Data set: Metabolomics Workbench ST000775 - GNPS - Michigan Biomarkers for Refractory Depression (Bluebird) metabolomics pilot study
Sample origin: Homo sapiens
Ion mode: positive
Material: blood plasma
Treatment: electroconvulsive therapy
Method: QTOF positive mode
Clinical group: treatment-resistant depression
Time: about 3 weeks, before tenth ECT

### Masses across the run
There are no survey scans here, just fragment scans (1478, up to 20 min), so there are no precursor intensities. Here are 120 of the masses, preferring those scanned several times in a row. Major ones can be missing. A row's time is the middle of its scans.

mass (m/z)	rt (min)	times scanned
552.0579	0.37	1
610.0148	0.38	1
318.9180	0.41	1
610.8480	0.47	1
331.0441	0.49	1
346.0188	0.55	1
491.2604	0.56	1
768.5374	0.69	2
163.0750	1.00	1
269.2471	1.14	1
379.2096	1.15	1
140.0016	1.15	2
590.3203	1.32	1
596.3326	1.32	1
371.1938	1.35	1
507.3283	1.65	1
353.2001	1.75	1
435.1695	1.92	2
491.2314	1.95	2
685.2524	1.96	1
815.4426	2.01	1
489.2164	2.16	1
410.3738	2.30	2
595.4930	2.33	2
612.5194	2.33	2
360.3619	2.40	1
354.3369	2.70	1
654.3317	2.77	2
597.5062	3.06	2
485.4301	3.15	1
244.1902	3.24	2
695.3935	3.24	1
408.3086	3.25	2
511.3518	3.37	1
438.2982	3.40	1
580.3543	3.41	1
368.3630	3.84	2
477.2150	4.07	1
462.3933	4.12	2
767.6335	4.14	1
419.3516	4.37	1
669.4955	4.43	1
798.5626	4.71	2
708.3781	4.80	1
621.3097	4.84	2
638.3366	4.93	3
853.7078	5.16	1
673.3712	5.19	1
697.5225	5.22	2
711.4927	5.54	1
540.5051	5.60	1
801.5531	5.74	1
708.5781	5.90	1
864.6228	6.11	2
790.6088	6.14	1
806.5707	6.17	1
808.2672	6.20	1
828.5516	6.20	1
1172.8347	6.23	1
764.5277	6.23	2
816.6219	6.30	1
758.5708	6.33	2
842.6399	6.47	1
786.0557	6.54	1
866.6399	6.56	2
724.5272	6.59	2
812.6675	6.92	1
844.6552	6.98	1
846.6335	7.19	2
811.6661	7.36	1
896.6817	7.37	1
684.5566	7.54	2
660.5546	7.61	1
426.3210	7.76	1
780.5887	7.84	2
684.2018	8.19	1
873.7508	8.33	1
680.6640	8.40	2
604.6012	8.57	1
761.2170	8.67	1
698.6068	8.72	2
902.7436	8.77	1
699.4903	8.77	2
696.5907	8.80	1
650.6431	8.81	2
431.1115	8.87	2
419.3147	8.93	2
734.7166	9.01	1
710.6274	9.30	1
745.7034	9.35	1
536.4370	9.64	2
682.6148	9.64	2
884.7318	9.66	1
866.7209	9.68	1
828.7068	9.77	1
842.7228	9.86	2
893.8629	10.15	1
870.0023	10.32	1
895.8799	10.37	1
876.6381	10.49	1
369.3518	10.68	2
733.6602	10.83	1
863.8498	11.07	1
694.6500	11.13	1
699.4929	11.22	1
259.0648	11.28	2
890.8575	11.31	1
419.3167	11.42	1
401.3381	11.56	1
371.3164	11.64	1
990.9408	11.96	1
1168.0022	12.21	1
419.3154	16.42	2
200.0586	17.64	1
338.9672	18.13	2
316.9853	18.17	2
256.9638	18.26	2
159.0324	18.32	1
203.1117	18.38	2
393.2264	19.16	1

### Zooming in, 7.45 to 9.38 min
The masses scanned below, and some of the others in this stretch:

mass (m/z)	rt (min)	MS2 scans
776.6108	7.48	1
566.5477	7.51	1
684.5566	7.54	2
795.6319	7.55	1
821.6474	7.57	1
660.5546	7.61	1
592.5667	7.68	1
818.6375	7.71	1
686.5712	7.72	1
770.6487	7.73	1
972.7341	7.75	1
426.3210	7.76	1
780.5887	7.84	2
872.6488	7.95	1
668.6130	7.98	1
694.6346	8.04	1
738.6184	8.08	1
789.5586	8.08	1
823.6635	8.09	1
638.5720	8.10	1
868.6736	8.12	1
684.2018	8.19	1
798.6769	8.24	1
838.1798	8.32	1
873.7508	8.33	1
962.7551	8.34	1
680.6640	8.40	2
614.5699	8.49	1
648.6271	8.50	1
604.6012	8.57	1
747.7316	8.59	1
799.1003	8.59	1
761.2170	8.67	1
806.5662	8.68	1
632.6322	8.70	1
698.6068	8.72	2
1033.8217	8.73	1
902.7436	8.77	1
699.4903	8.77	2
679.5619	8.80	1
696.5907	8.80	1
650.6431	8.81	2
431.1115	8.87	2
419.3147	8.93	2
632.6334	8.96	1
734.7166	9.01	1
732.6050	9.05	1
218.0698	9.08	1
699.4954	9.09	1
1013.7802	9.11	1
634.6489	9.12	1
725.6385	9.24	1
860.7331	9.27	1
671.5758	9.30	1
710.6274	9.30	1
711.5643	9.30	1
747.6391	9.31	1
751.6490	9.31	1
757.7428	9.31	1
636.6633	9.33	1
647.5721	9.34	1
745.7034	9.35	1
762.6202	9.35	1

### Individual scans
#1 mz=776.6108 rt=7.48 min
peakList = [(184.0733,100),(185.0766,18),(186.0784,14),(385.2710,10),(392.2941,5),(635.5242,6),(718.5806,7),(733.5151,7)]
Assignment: PC 35:0, C43H86NO8P, [M+H]+; phosphatidylcholine by its class-specific fragments.
Peak assignments: 718.5806 C40H81NO7P+ loss of C3H6O; 385.2710 C18H42O6P+; 184.0733 C5H15NO4P+

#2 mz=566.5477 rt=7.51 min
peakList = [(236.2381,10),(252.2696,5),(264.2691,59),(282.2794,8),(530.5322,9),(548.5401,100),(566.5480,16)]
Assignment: Cer 18:1;O2/18:0, C36H71NO3, [M+H]+; ceramide by its class-specific fragments.
Peak assignments: 566.5480 precursor; 548.5401 C36H70NO2+ loss of H2O; 530.5322 C36H68NO+ loss of 2 H2O; 282.2794 C18H36NO+; 264.2691 C18H34N+; 252.2696 C17H34N+; 236.2381 C16H30N+

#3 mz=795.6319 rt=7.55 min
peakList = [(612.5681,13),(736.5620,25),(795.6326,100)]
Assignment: Likely formula C44H89N2O6P ([M+Na]+, ion C44H89N2NaO6P+). Estimated probability 0.97. Class: Sphingolipids.
Peak assignments: 795.6326 precursor; 736.5620 C41H80NNaO6P+ loss of C3H9N

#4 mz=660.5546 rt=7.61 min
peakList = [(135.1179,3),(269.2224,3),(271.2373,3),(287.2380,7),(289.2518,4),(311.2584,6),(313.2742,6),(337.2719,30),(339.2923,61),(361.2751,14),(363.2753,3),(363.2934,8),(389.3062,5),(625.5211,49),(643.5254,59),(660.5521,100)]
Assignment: Best formula C39H75NO5 as [M+Na]+; not identified further.
Peak assignments: 660.5521 precursor; 643.5254 C39H72NaO5+ loss of NH3; 389.3062 C23H42NaO3+; 361.2751 C23H37O3+; 337.2719 C19H38NaO3+; 313.2742 C19H37O3+; 287.2380 C20H31O+; 135.1179 C10H15+

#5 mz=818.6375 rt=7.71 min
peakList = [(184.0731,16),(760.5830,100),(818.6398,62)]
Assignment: Composition C47H90NNaO6P+; not identified further. This ion alone may not settle the call. Much of the strong signal is not assigned to this ion.

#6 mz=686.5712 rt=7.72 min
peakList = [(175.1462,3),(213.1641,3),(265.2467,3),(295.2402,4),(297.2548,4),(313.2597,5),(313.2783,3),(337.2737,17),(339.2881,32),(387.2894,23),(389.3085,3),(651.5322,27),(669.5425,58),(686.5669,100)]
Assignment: Best ion formula, uncertain: C43H76NO5+.
Peak assignments: 686.5669 precursor; 669.5425 C43H73O5+ loss of NH3; 651.5322 C43H71O4+ loss of H2O + NH3; 389.3085 C25H41O3+; 387.2894 C25H39O3+; 339.2881 C21H39O3+; 337.2737 C21H37O3+; 213.1641 C16H21+

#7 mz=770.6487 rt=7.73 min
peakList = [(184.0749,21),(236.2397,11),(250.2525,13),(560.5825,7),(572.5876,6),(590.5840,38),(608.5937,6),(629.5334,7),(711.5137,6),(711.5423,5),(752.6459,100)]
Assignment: Likely formula C45H87NO8 ([M+H]+, ion C45H88NO8+). Estimated probability 0.95.
Peak assignments: 752.6459 C45H86NO7+ loss of H2O; 629.5334 C37H73O7+; 590.5840 C43H74+•; 250.2525 C17H32N+; 184.0749 C12H10NO+

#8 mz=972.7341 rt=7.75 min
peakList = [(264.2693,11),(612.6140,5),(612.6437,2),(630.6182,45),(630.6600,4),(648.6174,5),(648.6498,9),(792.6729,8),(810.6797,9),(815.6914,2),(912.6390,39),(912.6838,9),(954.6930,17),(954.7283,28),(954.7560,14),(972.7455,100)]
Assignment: Likely formula C54H101NO13 ([M+H]+, ion C54H102NO13+). Estimated probability 1.00. Class: Sphingolipids.
Peak assignments: 972.7455 precursor; 954.7283 C54H100NO12+ loss of H2O; 912.6838 C51H94NO12+ loss of C3H8O; 810.6797 C48H92NO8+; 792.6729 C48H90NO7+; 630.6600 C43H84NO+; 630.6182 C42H80NO2+; 612.6437 C43H82N+; 264.2693 C18H34N+

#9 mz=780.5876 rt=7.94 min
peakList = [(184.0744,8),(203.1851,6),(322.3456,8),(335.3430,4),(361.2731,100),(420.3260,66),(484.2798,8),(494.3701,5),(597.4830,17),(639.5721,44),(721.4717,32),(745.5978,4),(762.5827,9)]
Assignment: Composition C45H83NO7P+; not identified further. Estimated probability 1.00. Class: Glycerophospholipids.
Peak assignments: 762.5827 C45H81NO6P+ loss of H2O; 639.5721 C43H75O3+; 597.4830 C32H70O7P+; 361.2731 C23H37O3+; 322.3456 C22H44N+; 184.0744 C5H15NO4P+

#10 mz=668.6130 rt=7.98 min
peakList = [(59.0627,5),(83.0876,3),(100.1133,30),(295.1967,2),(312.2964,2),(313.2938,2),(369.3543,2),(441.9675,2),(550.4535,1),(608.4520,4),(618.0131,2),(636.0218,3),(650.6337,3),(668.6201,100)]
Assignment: Best ion formula, uncertain: C41H82NO5+. A better scan would help confirm this. Estimated probability 0.78.

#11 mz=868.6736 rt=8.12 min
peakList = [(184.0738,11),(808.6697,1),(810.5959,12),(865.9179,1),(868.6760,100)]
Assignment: Tentatively the lipid PC 40:0 (C48H96NO8P, [M+Na]+). Estimated probability 0.58.
Peak assignments: 868.6760 precursor; 810.5959 C44H86NNaO8P+ loss of C4H10

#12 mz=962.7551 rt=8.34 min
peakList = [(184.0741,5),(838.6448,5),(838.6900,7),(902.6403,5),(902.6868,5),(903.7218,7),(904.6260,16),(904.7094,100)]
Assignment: Best ion formula, uncertain: C57H105NO8P+. This ion alone may not settle the call.

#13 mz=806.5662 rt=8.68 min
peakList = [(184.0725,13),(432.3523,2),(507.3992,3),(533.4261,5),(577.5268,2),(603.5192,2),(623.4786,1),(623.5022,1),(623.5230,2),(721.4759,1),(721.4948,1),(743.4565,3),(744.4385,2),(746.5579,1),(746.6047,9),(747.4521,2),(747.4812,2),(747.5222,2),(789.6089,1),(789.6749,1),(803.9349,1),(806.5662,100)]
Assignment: Likely formula C46H80NO8P ([M+H]+, ion C46H81NO8P+). Estimated probability 0.76.
Peak assignments: 806.5662 precursor; 747.5222 C43H74NO7P+•; 721.4948 C45H70O5P+; 623.4786 C37H68O5P+; 577.5268 C40H67NO+•; 507.3992 C31H56O3P+; 184.0725 C5H15NO4P+

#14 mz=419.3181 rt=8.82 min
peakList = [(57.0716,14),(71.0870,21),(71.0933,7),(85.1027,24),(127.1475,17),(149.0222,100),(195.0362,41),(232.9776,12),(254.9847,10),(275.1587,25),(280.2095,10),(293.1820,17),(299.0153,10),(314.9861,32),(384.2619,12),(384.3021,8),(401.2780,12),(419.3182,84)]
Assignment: Best ion formula, uncertain: C26H43O4+. A better scan would help confirm this.

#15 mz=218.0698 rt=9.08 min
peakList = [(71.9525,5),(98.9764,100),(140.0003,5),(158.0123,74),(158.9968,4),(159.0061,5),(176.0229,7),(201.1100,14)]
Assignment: Reads as calcium adduct ion (CaC7H16NO4+). Estimated probability 0.62.

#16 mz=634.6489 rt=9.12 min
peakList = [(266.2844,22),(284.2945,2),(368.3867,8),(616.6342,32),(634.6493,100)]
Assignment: Best ion formula, uncertain: C42H84NO2+. This ion alone may not settle the call.

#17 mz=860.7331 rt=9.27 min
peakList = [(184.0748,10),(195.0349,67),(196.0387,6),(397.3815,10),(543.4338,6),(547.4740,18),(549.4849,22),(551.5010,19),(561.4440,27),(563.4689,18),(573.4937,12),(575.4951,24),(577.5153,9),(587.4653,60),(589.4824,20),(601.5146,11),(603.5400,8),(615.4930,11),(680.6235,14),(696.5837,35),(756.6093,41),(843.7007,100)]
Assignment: Composition C53H98NO7+; not identified further. A better scan would help confirm this. Estimated probability 0.96.
Peak assignments: 696.5837 C41H78NO7+; 680.6235 C42H82NO5+; 603.5400 C39H71O4+; 589.4824 C37H65O5+; 587.4653 C37H63O5+; 575.4951 C36H65NO4+•; 563.4689 C35H63O5+; 561.4440 C34H59NO5+•; 551.5010 C35H67O4+; 547.4740 C35H63O4+; 397.3815 C29H49+

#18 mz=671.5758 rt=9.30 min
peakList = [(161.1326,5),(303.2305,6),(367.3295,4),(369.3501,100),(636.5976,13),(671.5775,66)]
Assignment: Probably CE 20:5, C47H74O2, as [M+H]+. Estimated probability 0.73.
Peak assignments: 671.5775 precursor; 369.3501 C27H45+; 303.2305 C20H31O2+; 161.1326 C12H17+

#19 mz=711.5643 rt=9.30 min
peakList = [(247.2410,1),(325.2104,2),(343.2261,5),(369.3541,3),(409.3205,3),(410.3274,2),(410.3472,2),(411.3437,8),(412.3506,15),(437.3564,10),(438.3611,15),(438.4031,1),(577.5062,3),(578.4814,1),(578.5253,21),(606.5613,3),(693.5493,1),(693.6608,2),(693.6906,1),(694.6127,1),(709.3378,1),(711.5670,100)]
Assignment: Best ion formula, uncertain: C47H76NaO3+. This ion alone may not settle the call.

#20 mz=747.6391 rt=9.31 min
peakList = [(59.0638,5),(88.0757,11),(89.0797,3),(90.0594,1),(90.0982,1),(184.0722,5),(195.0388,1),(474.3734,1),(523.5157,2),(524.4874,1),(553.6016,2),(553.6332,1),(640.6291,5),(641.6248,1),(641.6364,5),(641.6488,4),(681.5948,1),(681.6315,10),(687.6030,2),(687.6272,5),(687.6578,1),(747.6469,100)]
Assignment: Small ions: 88.0757 C4H10NO+. Ranked ion formulas (unconfirmed): C42H88N2O6P+ 0.12.

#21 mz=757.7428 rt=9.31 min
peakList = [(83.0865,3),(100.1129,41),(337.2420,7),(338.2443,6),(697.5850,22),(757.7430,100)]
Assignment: Small ions: 100.1129 C6H14N+, 83.0865 C6H11+.

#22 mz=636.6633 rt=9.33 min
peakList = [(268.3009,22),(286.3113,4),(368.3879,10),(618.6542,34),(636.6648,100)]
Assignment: [M+H]+ of C42H85NO2; a weak lead is N-[(2S,3R)-3-hydroxyoctadecan-2-yl]tetracosanamide, CCCCCCCCCCCCCCCCCCCCCCCC(=O)NC(C)C(O)CCCCCCCCCCCCCCC or something close to it. Estimated probability 0.53.
Peak assignments: 636.6648 precursor; 618.6542 C42H84NO+ loss of H2O; 368.3879 C24H50NO+; 286.3113 C18H40NO+; 268.3009 C18H38N+

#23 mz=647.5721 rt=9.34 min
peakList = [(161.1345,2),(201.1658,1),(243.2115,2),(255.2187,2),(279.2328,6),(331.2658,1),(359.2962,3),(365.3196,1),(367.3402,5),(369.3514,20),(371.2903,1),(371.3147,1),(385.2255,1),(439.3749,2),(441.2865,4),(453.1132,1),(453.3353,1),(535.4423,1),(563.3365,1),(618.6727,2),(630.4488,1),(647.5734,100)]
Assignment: Tentatively the lipid CE 18:3 (C45H74O2, [M+H]+). Estimated probability 0.56.
Peak assignments: 647.5734 precursor; 369.3514 C27H45+; 365.3196 C27H41+; 359.2962 C24H39O2+; 331.2658 C22H35O2+; 279.2328 C18H31O2+; 243.2115 C18H27+

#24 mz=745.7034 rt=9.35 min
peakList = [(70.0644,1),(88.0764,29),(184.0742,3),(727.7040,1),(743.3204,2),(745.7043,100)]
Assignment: Small ions: 88.0764 C4H10NO+. Ranked ion formulas (unconfirmed): C44H93N2O6+ 0.12.

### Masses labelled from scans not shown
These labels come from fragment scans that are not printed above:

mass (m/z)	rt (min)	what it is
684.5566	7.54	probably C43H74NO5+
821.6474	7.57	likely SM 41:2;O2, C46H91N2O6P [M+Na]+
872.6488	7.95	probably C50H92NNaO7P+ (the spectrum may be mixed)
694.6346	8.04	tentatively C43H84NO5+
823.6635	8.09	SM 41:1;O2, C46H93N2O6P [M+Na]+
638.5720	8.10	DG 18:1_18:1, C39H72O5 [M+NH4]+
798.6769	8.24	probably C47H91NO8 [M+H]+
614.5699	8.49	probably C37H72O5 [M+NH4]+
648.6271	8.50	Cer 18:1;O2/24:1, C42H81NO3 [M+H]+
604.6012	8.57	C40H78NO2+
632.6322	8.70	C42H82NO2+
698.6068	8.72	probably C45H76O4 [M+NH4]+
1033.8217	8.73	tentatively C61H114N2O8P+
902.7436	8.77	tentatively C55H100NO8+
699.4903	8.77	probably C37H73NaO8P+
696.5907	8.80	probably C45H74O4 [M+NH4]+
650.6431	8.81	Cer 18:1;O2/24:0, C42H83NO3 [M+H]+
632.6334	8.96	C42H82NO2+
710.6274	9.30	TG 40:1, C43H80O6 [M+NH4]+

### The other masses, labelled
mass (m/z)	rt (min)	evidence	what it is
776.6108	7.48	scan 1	PC 35:0, C43H86NO8P [M+H]+
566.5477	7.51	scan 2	Cer 18:1;O2/18:0, C36H71NO3 [M+H]+
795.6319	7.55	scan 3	probably C44H89N2O6P [M+Na]+
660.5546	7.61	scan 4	probably C39H75NO5 [M+Na]+
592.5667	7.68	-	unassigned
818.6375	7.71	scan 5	probably C47H90NNaO6P+ (the spectrum may be mixed)
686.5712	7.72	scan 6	tentatively C43H76NO5+
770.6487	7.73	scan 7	probably C45H87NO8 [M+H]+
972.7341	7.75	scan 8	probably C54H101NO13 [M+H]+
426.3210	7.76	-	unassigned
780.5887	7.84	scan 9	C45H83NO7P+
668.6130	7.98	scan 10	tentatively C41H82NO5+
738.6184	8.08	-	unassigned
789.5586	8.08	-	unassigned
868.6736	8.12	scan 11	tentatively PC 40:0, C48H96NO8P [M+Na]+
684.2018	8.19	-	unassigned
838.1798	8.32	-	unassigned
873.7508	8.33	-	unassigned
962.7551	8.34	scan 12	tentatively C57H105NO8P+
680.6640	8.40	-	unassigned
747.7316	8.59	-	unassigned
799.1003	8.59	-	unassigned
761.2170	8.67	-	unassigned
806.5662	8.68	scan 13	probably C46H80NO8P [M+H]+
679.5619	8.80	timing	probably [M+H]+ of the molecule that gives 696.5907 (C45H74O4)
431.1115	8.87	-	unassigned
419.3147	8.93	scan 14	tentatively C26H43O4+
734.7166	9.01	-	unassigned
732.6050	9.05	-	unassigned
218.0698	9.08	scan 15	probably a calcium adduct ion
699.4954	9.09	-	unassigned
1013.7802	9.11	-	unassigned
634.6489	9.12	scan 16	tentatively C42H84NO2+
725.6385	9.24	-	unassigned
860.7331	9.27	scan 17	probably C53H98NO7+
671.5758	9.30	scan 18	likely CE 20:5, C47H74O2 [M+H]+
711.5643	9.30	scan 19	tentatively C47H76NaO3+
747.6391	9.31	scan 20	unassigned
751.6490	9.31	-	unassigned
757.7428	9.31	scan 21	unassigned
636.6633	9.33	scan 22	tentatively N-[(2S,3R)-3-hydroxyoctadecan-2-yl]tetracosanamide or an isomer, C42H85NO2 [M+H]+
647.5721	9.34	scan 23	tentatively CE 18:3, C45H74O2 [M+H]+
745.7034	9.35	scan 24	unassigned
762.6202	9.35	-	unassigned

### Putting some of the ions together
- At 8.80 min, 2 masses probably come from one molecule, C45H74O4: 696.5907 [M+NH4]+ and 679.5619 [M+H]+.